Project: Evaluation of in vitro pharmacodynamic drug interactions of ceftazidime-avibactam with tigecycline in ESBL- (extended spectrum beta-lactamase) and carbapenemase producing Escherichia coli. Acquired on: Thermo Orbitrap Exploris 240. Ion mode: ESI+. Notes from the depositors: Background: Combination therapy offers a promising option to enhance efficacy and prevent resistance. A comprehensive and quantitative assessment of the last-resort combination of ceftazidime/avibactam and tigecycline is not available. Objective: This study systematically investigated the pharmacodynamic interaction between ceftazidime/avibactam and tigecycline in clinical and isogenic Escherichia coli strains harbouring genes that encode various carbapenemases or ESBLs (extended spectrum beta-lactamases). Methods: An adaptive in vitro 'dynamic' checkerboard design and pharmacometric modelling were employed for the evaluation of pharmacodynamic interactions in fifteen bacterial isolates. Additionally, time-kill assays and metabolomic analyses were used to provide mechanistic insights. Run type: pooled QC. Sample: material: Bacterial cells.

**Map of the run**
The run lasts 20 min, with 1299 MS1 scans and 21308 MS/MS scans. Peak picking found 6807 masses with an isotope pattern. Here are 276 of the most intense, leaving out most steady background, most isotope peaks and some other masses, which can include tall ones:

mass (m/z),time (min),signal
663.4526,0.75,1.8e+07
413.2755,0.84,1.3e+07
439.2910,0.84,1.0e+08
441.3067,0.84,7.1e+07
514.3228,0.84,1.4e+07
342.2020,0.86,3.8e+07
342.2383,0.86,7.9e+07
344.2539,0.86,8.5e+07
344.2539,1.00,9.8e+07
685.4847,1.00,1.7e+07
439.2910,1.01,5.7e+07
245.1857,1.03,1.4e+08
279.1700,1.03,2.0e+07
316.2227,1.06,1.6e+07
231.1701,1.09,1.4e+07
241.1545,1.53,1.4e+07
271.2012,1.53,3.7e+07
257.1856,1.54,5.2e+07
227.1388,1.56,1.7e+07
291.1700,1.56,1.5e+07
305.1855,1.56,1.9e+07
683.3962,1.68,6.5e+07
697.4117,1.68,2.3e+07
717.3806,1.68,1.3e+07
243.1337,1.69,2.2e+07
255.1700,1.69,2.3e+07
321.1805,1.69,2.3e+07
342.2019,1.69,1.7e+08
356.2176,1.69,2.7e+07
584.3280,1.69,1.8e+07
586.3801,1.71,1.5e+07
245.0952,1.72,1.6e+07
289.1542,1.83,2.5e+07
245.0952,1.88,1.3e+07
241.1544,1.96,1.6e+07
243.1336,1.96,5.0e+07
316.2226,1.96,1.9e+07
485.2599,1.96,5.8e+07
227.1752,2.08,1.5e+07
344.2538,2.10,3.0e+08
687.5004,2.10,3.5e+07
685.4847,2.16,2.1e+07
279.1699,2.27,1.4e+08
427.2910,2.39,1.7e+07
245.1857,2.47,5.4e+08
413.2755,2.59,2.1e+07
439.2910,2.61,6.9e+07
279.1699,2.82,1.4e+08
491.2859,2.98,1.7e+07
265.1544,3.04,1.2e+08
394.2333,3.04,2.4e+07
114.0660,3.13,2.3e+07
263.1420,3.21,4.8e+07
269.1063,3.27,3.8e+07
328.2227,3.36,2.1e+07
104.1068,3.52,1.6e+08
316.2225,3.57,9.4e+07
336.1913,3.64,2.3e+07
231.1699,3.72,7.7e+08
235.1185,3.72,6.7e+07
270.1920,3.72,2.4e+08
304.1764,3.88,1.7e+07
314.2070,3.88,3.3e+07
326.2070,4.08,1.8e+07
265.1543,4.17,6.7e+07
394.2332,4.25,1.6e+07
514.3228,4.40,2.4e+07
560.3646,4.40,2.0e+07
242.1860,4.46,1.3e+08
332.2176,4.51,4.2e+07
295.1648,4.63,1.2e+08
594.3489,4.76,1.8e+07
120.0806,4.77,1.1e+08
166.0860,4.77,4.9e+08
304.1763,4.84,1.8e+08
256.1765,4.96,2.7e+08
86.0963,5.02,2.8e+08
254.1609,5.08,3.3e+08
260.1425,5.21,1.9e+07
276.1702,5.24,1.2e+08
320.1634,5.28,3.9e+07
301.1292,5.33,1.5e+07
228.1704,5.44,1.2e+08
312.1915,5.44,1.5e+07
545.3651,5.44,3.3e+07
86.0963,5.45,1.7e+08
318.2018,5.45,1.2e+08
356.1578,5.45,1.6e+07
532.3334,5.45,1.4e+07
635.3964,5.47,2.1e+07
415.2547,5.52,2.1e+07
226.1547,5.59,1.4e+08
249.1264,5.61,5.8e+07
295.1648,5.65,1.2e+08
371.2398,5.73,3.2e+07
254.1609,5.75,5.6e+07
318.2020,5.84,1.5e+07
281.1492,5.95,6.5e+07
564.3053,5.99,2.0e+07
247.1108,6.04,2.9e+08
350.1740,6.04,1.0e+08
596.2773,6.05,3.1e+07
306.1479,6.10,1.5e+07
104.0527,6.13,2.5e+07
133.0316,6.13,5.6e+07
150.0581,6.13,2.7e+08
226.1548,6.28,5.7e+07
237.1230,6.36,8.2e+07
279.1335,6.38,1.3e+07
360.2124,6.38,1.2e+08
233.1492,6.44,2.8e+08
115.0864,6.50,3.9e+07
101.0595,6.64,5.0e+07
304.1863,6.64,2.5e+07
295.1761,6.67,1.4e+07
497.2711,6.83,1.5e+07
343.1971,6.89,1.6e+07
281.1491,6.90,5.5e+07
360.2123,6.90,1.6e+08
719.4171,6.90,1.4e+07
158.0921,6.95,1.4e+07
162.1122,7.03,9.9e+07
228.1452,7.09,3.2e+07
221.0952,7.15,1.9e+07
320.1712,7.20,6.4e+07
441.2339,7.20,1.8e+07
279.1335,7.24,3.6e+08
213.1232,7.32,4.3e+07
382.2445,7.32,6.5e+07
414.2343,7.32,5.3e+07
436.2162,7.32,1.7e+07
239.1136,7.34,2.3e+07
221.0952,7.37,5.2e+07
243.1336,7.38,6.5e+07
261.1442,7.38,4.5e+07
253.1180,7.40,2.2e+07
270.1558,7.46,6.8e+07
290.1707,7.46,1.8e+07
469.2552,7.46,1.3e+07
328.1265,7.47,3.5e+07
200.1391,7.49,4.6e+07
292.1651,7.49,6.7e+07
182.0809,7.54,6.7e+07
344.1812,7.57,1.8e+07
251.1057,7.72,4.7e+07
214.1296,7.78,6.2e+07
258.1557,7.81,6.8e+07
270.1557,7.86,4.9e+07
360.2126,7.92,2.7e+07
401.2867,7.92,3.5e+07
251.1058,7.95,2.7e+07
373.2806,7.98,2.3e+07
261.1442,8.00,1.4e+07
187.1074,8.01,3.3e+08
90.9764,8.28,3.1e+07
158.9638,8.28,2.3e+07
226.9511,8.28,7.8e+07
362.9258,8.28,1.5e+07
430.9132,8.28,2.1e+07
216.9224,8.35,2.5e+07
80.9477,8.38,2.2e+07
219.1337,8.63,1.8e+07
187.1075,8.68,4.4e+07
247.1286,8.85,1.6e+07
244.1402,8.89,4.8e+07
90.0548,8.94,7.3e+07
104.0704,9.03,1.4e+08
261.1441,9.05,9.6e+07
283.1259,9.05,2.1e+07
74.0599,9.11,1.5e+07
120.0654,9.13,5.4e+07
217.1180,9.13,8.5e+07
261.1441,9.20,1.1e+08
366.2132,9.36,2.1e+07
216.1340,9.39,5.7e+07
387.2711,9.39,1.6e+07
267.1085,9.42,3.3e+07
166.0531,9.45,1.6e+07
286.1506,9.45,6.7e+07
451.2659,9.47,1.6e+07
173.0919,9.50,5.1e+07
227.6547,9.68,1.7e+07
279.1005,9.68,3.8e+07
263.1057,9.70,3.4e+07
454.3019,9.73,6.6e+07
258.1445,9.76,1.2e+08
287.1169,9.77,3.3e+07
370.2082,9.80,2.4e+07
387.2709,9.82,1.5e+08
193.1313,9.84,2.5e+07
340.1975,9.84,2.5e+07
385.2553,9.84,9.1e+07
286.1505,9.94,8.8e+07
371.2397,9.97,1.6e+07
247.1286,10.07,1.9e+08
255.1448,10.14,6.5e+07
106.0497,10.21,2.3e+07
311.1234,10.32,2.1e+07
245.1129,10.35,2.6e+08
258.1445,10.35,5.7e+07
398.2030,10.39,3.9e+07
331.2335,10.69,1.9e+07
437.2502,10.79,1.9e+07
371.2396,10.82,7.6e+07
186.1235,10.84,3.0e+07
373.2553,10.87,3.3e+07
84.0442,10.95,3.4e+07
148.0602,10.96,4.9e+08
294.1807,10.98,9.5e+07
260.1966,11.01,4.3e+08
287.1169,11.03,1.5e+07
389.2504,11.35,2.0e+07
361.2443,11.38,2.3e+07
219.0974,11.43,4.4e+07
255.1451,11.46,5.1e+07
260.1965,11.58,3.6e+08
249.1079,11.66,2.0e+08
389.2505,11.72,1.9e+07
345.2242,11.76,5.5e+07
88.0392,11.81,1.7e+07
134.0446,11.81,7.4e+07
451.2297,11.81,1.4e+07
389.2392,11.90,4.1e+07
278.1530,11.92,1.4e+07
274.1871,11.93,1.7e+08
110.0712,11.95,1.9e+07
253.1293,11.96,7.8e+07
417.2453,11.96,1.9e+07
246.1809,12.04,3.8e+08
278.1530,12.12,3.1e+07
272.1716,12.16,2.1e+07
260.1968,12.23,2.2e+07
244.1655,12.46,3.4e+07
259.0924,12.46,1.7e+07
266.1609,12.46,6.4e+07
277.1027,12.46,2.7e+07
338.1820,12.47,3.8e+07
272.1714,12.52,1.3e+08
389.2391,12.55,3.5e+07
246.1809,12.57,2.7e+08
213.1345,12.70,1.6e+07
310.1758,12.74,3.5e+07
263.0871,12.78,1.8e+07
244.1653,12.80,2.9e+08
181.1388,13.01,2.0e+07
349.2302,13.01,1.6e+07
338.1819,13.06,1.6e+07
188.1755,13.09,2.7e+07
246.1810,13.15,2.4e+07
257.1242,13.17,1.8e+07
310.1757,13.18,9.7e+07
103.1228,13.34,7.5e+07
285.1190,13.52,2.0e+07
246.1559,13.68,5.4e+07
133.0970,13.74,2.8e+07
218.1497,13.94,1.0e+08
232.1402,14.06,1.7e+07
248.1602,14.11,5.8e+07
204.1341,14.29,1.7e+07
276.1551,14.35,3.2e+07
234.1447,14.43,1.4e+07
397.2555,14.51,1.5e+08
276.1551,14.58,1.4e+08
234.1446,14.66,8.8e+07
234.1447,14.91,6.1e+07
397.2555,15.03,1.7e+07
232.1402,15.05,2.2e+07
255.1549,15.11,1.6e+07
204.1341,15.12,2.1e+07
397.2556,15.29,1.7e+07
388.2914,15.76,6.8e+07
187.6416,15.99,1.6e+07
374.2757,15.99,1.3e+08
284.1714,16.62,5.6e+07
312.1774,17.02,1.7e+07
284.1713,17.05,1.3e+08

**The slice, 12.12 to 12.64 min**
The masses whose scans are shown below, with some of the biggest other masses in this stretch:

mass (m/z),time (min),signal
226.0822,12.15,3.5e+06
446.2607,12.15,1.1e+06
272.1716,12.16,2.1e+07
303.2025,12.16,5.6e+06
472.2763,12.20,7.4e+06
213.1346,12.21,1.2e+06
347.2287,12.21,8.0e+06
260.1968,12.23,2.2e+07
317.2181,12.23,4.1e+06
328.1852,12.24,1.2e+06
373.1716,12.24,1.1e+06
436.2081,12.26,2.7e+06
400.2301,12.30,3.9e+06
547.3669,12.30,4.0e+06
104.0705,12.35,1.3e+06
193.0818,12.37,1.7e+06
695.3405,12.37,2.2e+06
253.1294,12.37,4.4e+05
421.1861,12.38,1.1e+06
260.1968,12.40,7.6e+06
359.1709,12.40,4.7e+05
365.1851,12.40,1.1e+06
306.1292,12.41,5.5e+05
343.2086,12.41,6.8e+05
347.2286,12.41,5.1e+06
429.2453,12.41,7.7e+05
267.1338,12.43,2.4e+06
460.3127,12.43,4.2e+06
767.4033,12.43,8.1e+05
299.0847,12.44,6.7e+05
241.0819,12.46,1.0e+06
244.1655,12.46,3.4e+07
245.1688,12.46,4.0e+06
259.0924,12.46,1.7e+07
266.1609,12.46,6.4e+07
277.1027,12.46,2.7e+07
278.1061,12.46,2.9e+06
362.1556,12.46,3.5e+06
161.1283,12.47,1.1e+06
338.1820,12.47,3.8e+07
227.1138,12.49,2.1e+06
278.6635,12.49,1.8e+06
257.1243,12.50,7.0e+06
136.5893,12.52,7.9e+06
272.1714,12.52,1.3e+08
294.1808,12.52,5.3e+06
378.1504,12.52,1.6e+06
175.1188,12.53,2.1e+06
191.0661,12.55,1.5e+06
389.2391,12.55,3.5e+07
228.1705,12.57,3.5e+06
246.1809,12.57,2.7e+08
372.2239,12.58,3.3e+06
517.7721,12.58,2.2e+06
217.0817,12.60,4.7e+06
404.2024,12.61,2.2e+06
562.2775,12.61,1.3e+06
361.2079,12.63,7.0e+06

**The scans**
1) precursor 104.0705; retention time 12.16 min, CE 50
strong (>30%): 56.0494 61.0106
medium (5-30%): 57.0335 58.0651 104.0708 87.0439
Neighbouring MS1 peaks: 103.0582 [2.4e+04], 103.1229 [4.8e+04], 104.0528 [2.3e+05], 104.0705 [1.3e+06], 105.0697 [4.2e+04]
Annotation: Ion C4H10NO2+, likely [M+H]+ of C4H9NO2; structure open.
Peaks: 56.0494 C3H6N+ (loss of CH4O2); 57.0335 C3H5O+ (loss of CH5NO); 58.0651 C3H8N+ (loss of CH2O2); 87.0439 C4H7O2+ (loss of NH3); 104.0708 C4H10NO2+ precursor
Candidates for C4H9NO2 [M+H]+, with the chance of each: (3-aminooxetan-3-yl)methanol, NC1(CO)COC1 (0.11); something else (0.89)

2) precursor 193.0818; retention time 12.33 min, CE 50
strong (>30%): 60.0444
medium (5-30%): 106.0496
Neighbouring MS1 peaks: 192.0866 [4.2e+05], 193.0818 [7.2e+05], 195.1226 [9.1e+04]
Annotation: Ion C6H13N2O5+, likely [M+H]+ of C6H12N2O5; structure open. Likely class: Carboxylic acids and derivatives.
Peaks: 60.0444 C2H6NO+ (loss of C4H7NO4); 106.0496 C3H8NO3+ (loss of C3H5NO2)
Candidates for C6H12N2O5 [M+H]+, with the chance of each: H-ser-ser-oh, NC(CO)C(=O)NC(CO)C(=O)O (0.45); something else (0.55)

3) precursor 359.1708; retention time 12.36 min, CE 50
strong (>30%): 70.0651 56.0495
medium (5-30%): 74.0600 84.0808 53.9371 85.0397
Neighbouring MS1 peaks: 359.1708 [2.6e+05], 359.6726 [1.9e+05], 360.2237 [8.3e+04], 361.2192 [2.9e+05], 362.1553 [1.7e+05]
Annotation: Tentative composition C18H23N4O4+.
Peaks: 56.0495 C3H6N+; 70.0651 C4H8N+; 74.0600 C3H8NO+; 84.0808 C5H10N+; 85.0397 C3H5N2O+

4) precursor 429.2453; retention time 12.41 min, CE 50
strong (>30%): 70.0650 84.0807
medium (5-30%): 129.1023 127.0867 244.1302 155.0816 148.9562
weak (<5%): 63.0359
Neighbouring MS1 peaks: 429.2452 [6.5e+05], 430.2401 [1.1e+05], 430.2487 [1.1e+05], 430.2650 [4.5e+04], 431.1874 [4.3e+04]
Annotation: Ion C18H33N6O6+, likely [M+H]+ of C18H32N6O6; structure open. Likely class: Polypeptides.
Peaks: 70.0650 C4H8N+; 84.0807 C5H10N+; 127.0867 C6H11N2O+; 129.1023 C6H13N2O+; 155.0816 C7H11N2O2+

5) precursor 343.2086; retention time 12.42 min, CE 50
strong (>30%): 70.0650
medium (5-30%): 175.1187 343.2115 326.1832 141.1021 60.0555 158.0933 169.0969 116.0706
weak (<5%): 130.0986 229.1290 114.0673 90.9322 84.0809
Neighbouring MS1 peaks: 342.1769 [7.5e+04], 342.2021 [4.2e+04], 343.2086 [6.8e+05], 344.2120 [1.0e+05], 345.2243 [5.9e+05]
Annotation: Ion C14H27N6O4+, likely [M+H]+ of C14H26N6O4; structure open. Likely class: Polypeptides.
Peaks: 70.0650 C4H8N+; 84.0809 C5H10N+; 116.0706 C5H10NO2+; 141.1021 C7H13N2O+; 169.0969 C8H13N2O2+ (loss of C6H14N4O2); 175.1187 C6H15N4O2+ (loss of C8H12N2O2); 229.1290 C9H17N4O3+ (loss of C5H10N2O); 343.2115 C14H27N6O4+ precursor

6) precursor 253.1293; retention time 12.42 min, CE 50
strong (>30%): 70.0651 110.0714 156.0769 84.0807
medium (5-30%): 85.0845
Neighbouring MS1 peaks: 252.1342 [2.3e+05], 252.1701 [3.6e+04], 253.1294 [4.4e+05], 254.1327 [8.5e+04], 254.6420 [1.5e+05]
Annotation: [M+H]+ of C11H16N4O3; probably Pro-His, O=C(O)C(Cc1cnc[nH]1)NC(=O)C1CCCN1 or a near isomer. Likely class: Carboxylic acids and derivatives.
Peaks: 70.0651 C4H8N+ (loss of C7H9N3O3); 84.0807 C5H10N+ (loss of C6H7N3O3); 110.0714 C5H8N3+ (loss of C6H9NO3); 156.0769 C6H10N3O2+ (loss of C5H7NO)

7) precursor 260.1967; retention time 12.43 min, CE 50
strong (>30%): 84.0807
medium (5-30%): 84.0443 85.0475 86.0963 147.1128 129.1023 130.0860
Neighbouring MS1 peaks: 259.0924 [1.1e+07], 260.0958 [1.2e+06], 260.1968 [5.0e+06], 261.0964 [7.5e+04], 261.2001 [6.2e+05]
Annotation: Tentatively H-Lys-Leu-OH, CC(C)CC(NC(=O)C(N)CCCCN)C(=O)O or a related isomer (C12H25N3O3, [M+H]+). Likely class: Carboxylic acids and derivatives.
Peaks: 84.0443 C4H6NO+ (loss of C8H20N2O2); 84.0807 C5H10N+ (loss of C7H16N2O3); 86.0963 C5H12N+ (loss of C7H14N2O3); 129.1023 C6H13N2O+ (loss of C6H13NO2); 130.0860 C6H12NO2+ (loss of C6H14N2O); 147.1128 C6H15N2O2+ (loss of C6H11NO)

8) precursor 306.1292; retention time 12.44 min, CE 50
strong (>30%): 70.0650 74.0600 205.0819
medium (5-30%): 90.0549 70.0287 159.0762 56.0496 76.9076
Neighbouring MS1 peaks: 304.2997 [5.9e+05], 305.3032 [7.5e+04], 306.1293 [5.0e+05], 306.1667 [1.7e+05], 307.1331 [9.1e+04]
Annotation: Ion C11H20N3O7+, likely [M+H]+ of C11H19N3O7; structure open.
Peaks: 56.0496 C3H6N+; 70.0287 C3H4NO+; 70.0650 C4H8N+; 74.0600 C3H8NO+; 90.0549 C3H8NO2+; 159.0762 C6H11N2O3+ (loss of C5H9NO4); 205.0819 C7H13N2O5+ (loss of C4H7NO2)

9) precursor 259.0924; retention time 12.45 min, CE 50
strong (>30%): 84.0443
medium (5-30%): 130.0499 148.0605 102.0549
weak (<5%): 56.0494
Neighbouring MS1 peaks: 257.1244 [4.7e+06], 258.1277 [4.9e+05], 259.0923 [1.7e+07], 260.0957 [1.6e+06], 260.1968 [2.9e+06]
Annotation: Ion formula C10H15N2O6+; adduct and structure open. Likely class: Carboxylic acids and derivatives.
Peaks: 56.0494 C3H6N+; 84.0443 C4H6NO+ (loss of C6H9NO5); 102.0549 C4H8NO2+ (loss of C6H7NO4); 130.0499 C5H8NO3+ (loss of C5H7NO3); 148.0605 C5H10NO4+ (loss of C5H5NO2)

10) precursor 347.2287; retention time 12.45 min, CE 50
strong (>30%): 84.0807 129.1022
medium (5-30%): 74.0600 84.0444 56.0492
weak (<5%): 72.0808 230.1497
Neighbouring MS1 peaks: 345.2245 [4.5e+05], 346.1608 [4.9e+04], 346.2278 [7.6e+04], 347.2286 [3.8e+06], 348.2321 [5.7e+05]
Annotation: Tentatively Thr-Lys-Val, CC(C)C(NC(=O)C(CCCCN)NC(=O)C(N)C(C)O)C(=O)O or a related isomer (C15H30N4O5, [M+H]+). Likely class: Polypeptides.
Peaks: 56.0492 C3H6N+; 72.0808 C4H10N+; 74.0600 C3H8NO+; 84.0444 C4H6NO+; 84.0807 C5H10N+; 129.1022 C6H13N2O+; 230.1497 C10H20N3O3+ (loss of C5H11NO2)
Candidates for C15H30N4O5 [M+H]+, with the chance of each: Thr-Lys-Val, CC(C)C(NC(=O)C(CCCCN)NC(=O)C(N)C(C)O)C(=O)O (0.42); something else (0.58)

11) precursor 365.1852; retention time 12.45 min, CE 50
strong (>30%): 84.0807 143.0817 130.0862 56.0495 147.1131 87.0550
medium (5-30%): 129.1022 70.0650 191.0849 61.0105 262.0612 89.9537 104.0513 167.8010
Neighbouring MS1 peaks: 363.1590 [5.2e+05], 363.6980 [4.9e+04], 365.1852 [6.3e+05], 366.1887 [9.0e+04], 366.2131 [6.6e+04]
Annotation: Tentatively Ser-Met-Lys, CSCCC(NC(=O)C(N)CO)C(=O)NC(CCCCN)C(=O)O or a related isomer (C14H28N4O5S, [M+H]+). Likely class: Polypeptides.
Peaks: 56.0495 C3H6N+; 61.0105 C2H5S+; 70.0650 C4H8N+; 84.0807 C5H10N+; 87.0550 C3H7N2O+; 129.1022 C6H13N2O+; 130.0862 C6H12NO2+; 143.0817 C6H11N2O2+; 147.1131 C6H15N2O2+; 191.0849 C7H15N2O2S+ (loss of C7H14N2O3); 262.0612 C9H14N2O5S+•

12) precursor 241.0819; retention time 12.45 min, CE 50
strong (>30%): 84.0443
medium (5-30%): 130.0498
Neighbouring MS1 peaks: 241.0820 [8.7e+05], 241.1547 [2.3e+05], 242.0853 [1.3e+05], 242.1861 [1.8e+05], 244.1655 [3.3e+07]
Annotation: Ion formula C10H13N2O5+; adduct and structure open. Likely class: Carboxylic acids and derivatives.
Peaks: 84.0443 C4H6NO+ (loss of C6H7NO4); 130.0498 C5H8NO3+ (loss of C5H5NO2)
Candidates for C10H14N2O6 [M+H-H2O]+, with the chance of each: PyroGlu-Glu, O=C(O)CCC(NC(=O)C1CCC(=O)N1)C(=O)O (0.21); O=C(O)CCC1N=C(O)C(CCC(=O)O)N=C1O (0.04); NC(CCC(=O)O)C(=O)N1C(=O)CCC1C(=O)O (in silico) (0.03); something else (0.72)

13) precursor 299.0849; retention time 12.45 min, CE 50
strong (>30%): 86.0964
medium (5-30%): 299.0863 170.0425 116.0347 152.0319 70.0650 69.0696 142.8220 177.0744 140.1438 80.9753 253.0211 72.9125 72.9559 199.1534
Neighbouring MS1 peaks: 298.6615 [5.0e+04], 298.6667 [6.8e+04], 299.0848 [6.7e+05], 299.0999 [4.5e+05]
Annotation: Ion C10H16N2NaO7+, likely [M+Na]+ of C10H16N2O7; structure open.
Peaks: 69.0696 C5H9+; 70.0650 C4H8N+; 86.0964 C5H12N+; 116.0347 C4H6NO3+ (loss of C6H10NNaO4); 152.0319 C5H7NNaO3+ (loss of C5H9NO4); 170.0425 C5H9NNaO4+ (loss of C5H7NO3); 299.0863 C10H16N2NaO7+ precursor
Candidates for C10H16N2O7 [M+Na]+, with the chance of each: .gamma.-Glutamyl-L-glutamic Acid, NC(CCC(=O)NC(CCC(=O)O)C(=O)O)C(=O)O (0.24); Glu-glu, NC(CCC(=O)O)C(=O)NC(CCC(=O)O)C(=O)O (0.04); something else (0.72)

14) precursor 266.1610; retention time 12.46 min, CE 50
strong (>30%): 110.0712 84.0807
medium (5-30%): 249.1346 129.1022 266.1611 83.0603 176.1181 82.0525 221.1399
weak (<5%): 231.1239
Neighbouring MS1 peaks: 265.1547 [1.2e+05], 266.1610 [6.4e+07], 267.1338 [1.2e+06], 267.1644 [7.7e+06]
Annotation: Ion formula C12H20N5O2+; adduct and structure open. Likely class: Carboxylic acids and derivatives.
Peaks: 83.0603 C4H7N2+ (loss of C8H13N3O2); 84.0807 C5H10N+ (loss of C7H10N4O2); 110.0712 C5H8N3+ (loss of C7H12N2O2); 129.1022 C6H13N2O+ (loss of C6H7N3O); 176.1181 C10H14N3+ (loss of C2H6N2O2); 231.1239 C12H15N4O+ (loss of H2O + NH3); 249.1346 C12H17N4O2+ (loss of NH3); 266.1611 C12H20N5O2+ precursor

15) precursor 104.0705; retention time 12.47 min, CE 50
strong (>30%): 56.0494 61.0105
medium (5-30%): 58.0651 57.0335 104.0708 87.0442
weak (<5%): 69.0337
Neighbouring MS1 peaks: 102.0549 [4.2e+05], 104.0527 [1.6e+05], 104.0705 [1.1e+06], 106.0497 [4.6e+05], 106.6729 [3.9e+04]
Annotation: Ion C4H10NO2+, likely [M+H]+ of C4H9NO2; structure open.
Peaks: 56.0494 C3H6N+ (loss of CH4O2); 57.0335 C3H5O+ (loss of CH5NO); 58.0651 C3H8N+ (loss of CH2O2); 69.0337 C4H5O+ (loss of H2O + NH3); 87.0442 C4H7O2+ (loss of NH3); 104.0708 C4H10NO2+ precursor
Candidates for C4H9NO2 [M+H]+, with the chance of each: (3-aminooxetan-3-yl)methanol, NC1(CO)COC1 (0.11); something else (0.89)

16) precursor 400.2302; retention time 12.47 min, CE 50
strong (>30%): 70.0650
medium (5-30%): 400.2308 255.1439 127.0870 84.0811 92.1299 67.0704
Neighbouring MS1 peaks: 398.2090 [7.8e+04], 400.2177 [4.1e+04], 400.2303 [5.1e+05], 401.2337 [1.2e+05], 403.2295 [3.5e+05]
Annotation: Tentative composition C16H30N7O5+.
Peaks: 70.0650 C4H8N+; 84.0811 C5H10N+; 127.0870 C6H11N2O+; 255.1439 C9H17N7O2+•; 400.2308 C16H30N7O5+ precursor

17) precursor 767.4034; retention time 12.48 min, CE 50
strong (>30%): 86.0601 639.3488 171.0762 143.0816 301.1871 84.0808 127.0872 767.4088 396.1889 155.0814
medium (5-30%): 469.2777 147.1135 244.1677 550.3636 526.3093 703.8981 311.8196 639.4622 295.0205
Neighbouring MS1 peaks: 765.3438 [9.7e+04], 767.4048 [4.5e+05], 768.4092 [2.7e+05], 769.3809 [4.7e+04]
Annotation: Tentative composition C33H55N10O11+.
Peaks: 84.0808 C5H10N+; 86.0601 C4H8NO+; 127.0872 C6H11N2O+; 143.0816 C6H11N2O2+; 147.1135 C6H15N2O2+; 155.0814 C7H11N2O2+; 171.0762 C7H11N2O3+; 244.1677 C14H20N4+•; 396.1889 C18H22N9O2+; 550.3636 C31H46N6O3+•; 767.4088 C33H55N10O11+ precursor

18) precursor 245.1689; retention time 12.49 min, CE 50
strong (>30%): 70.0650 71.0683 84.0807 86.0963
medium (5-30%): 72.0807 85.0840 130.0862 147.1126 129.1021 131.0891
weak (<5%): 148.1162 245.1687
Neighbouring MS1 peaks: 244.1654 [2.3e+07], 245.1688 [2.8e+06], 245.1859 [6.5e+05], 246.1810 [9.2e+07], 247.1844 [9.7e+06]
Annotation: Ion C11H22N3O3+, likely [M+H]+ of C11H21N3O3; structure open. Likely class: Carboxylic acids and derivatives. What was isolated is the M+1 isotope of that ion.

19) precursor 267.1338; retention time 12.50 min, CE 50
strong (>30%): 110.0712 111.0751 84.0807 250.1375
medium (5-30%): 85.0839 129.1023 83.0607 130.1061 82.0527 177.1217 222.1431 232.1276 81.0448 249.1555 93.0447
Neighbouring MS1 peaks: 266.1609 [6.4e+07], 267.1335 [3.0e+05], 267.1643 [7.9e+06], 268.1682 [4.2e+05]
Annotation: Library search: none. No confident formula. By mass alone: 129.1023 C6H13N2O+, 110.0712 C5H8N3+, 93.0447 C5H5N2+, 84.0807 C5H10N+, 83.0607 C4H7N2+, 81.0448 C4H5N2+. Commonly read as 110.0712 (histidine immonium), 84.0807 (lysine or pipecolate immonium), though other structures fit. The spectrum may be mixed.

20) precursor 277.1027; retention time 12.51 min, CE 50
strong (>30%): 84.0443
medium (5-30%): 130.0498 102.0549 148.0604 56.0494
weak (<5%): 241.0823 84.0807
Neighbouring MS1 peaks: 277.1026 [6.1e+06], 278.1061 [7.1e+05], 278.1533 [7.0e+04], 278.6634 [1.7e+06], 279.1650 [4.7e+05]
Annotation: Appears at about the same time as scan 13, and together they fit one molecule, C10H16N2O7, as [M+Na]+ there and [M+H]+ here. Tentatively Glu-glu, NC(CCC(=O)O)C(=O)NC(CCC(=O)O)C(=O)O or a related isomer (C10H16N2O7, [M+H]+). Likely class: Carboxylic acids and derivatives.
Peaks: 56.0494 C3H6N+; 84.0443 C4H6NO+ (loss of C6H11NO6); 84.0807 C5H10N+ (loss of C5H7NO7); 102.0549 C4H8NO2+ (loss of C6H9NO5); 130.0498 C5H8NO3+ (loss of C5H9NO4); 148.0604 C5H10NO4+ (loss of C5H7NO3); 241.0823 C10H13N2O5+ (loss of 2 H2O)

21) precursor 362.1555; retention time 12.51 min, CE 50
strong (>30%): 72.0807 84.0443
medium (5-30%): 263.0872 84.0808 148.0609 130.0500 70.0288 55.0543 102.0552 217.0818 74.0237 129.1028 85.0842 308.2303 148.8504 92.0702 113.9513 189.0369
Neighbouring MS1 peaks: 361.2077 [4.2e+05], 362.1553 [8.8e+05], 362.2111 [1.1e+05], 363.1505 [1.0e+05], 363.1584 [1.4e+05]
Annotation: Tentatively Val-Asp-Glu, CC(C)C(N)C(=O)NC(CC(=O)O)C(=O)NC(CCC(=O)O)C(=O)O or a related isomer (C14H23N3O8, [M+H]+).
Peaks: 55.0543 C4H7+; 70.0288 C3H4NO+; 72.0807 C4H10N+; 74.0237 C2H4NO2+; 84.0443 C4H6NO+; 84.0808 C5H10N+; 92.0702 C3H10NO2+; 102.0552 C4H8NO2+; 129.1028 C6H13N2O+; 130.0500 C5H8NO3+; 148.0609 C5H10NO4+; 217.0818 C8H13N2O5+ (loss of C6H11NO3); 263.0872 C9H15N2O7+ (loss of C5H9NO)
Candidates for C14H23N3O8 [M+H]+, with the chance of each: Val-Asp-Glu, CC(C)C(N)C(=O)NC(CC(=O)O)C(=O)NC(CCC(=O)O)C(=O)O (0.26); CC(C)C(N)C(=O)NC(CC(=O)NC(CCC(=O)O)C(=O)O)C(=O)O (in silico) (0.04); something else (0.70)

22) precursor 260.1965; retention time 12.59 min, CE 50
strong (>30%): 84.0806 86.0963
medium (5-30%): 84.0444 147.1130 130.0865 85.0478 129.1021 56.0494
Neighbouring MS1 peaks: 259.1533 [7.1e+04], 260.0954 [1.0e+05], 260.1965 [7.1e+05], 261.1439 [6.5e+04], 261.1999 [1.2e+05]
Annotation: Tentatively H-Lys-Leu-OH, CC(C)CC(NC(=O)C(N)CCCCN)C(=O)O or a related isomer (C12H25N3O3, [M+H]+). Likely class: Carboxylic acids and derivatives.
Peaks: 56.0494 C3H6N+; 84.0444 C4H6NO+ (loss of C8H20N2O2); 84.0806 C5H10N+ (loss of C7H16N2O3); 86.0963 C5H12N+ (loss of C7H14N2O3); 129.1021 C6H13N2O+ (loss of C6H13NO2); 130.0865 C6H12NO2+ (loss of C6H14N2O); 147.1130 C6H15N2O2+ (loss of C6H11NO)

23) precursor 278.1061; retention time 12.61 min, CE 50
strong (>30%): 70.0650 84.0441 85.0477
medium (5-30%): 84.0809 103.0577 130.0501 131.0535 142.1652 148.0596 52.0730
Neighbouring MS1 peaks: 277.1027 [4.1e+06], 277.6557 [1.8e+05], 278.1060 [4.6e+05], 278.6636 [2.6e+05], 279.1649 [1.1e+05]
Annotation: Likely .gamma.-Glutamyl-L-glutamic Acid, NC(CCC(=O)NC(CCC(=O)O)C(=O)O)C(=O)O (C10H16N2O7, [M+H]+). Likely class: Carboxylic acids and derivatives. What was isolated is the M+1 isotope of that ion.

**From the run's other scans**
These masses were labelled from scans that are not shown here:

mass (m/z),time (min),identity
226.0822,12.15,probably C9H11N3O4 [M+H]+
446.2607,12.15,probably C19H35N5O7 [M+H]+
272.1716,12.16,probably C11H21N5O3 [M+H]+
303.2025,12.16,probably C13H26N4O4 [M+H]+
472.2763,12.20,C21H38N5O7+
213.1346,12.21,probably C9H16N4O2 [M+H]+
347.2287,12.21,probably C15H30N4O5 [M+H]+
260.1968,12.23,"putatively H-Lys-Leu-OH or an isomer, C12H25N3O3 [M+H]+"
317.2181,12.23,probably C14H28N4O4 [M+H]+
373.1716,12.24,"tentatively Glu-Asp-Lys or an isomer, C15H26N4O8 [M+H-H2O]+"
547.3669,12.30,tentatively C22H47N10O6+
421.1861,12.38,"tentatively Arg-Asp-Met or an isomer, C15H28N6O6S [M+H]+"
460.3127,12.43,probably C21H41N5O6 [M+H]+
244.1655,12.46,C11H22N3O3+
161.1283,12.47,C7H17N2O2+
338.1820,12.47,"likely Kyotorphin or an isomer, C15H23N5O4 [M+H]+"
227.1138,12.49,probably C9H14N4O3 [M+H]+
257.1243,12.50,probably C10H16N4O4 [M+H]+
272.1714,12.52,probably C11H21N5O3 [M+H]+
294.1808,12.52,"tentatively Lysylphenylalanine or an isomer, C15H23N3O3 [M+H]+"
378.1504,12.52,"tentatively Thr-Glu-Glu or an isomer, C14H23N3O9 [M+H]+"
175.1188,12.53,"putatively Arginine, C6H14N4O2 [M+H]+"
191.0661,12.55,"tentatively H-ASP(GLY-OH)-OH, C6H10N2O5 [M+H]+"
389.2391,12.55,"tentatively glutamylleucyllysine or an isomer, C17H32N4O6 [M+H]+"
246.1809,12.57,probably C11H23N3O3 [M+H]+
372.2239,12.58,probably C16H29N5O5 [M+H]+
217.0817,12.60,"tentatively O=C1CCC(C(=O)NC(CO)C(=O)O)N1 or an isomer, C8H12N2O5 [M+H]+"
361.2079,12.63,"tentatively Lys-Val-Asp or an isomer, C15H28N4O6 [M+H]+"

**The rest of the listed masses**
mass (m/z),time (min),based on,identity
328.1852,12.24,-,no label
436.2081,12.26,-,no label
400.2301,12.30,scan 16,tentatively C16H30N7O5+
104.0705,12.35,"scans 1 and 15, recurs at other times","probably C4H9NO2 [M+H]+ (perhaps background, or a peak's tail)"
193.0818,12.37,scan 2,probably C6H12N2O5 [M+H]+
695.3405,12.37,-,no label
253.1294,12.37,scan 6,"likely Pro-His or an isomer, C11H16N4O3 [M+H]+"
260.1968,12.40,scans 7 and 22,"tentatively H-Lys-Leu-OH or an isomer, C12H25N3O3 [M+H]+"
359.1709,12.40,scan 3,tentatively C18H23N4O4+
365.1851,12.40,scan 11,"tentatively Ser-Met-Lys or an isomer, C14H28N4O5S [M+H]+"
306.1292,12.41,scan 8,probably C11H19N3O7 [M+H]+
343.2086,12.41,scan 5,probably C14H26N6O4 [M+H]+
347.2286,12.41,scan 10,"tentatively Thr-Lys-Val or an isomer, C15H30N4O5 [M+H]+"
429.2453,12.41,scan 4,probably C18H32N6O6 [M+H]+
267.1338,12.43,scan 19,no label
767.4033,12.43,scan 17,tentatively C33H55N10O11+
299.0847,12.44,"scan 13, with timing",probably [M+Na]+ of the molecule that gives 277.1027 (tentatively Glu-glu or an isomer)
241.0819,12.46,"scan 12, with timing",probably [M+H-2H2O]+ of the molecule that gives 277.1027 (tentatively Glu-glu or an isomer)
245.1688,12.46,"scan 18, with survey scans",probably an isotope peak of 244.1655
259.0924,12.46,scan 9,C10H15N2O6+
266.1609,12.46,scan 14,C12H20N5O2+
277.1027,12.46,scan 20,"tentatively Glu-glu or an isomer, C10H16N2O7 [M+H]+"
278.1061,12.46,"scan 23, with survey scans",probably an isotope peak of 277.1027
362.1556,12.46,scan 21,"tentatively Val-Asp-Glu or an isomer, C14H23N3O8 [M+H]+"
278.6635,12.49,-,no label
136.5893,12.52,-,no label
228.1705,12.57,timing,probably [M+H-H2O]+ of the molecule that gives 246.1809 (C11H23N3O3)
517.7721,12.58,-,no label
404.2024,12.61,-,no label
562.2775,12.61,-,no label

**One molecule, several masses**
- At 12.46 min, 3 masses probably come from one molecule, tentatively Glu-glu or an isomer (C10H16N2O7): 277.1027 [M+H]+, 299.0847 [M+Na]+ and 241.0819 [M+H-2H2O]+.
- At 12.57 min, 2 masses probably come from one molecule, C11H23N3O3: 246.1809 [M+H]+ and 228.1705 [M+H-H2O]+.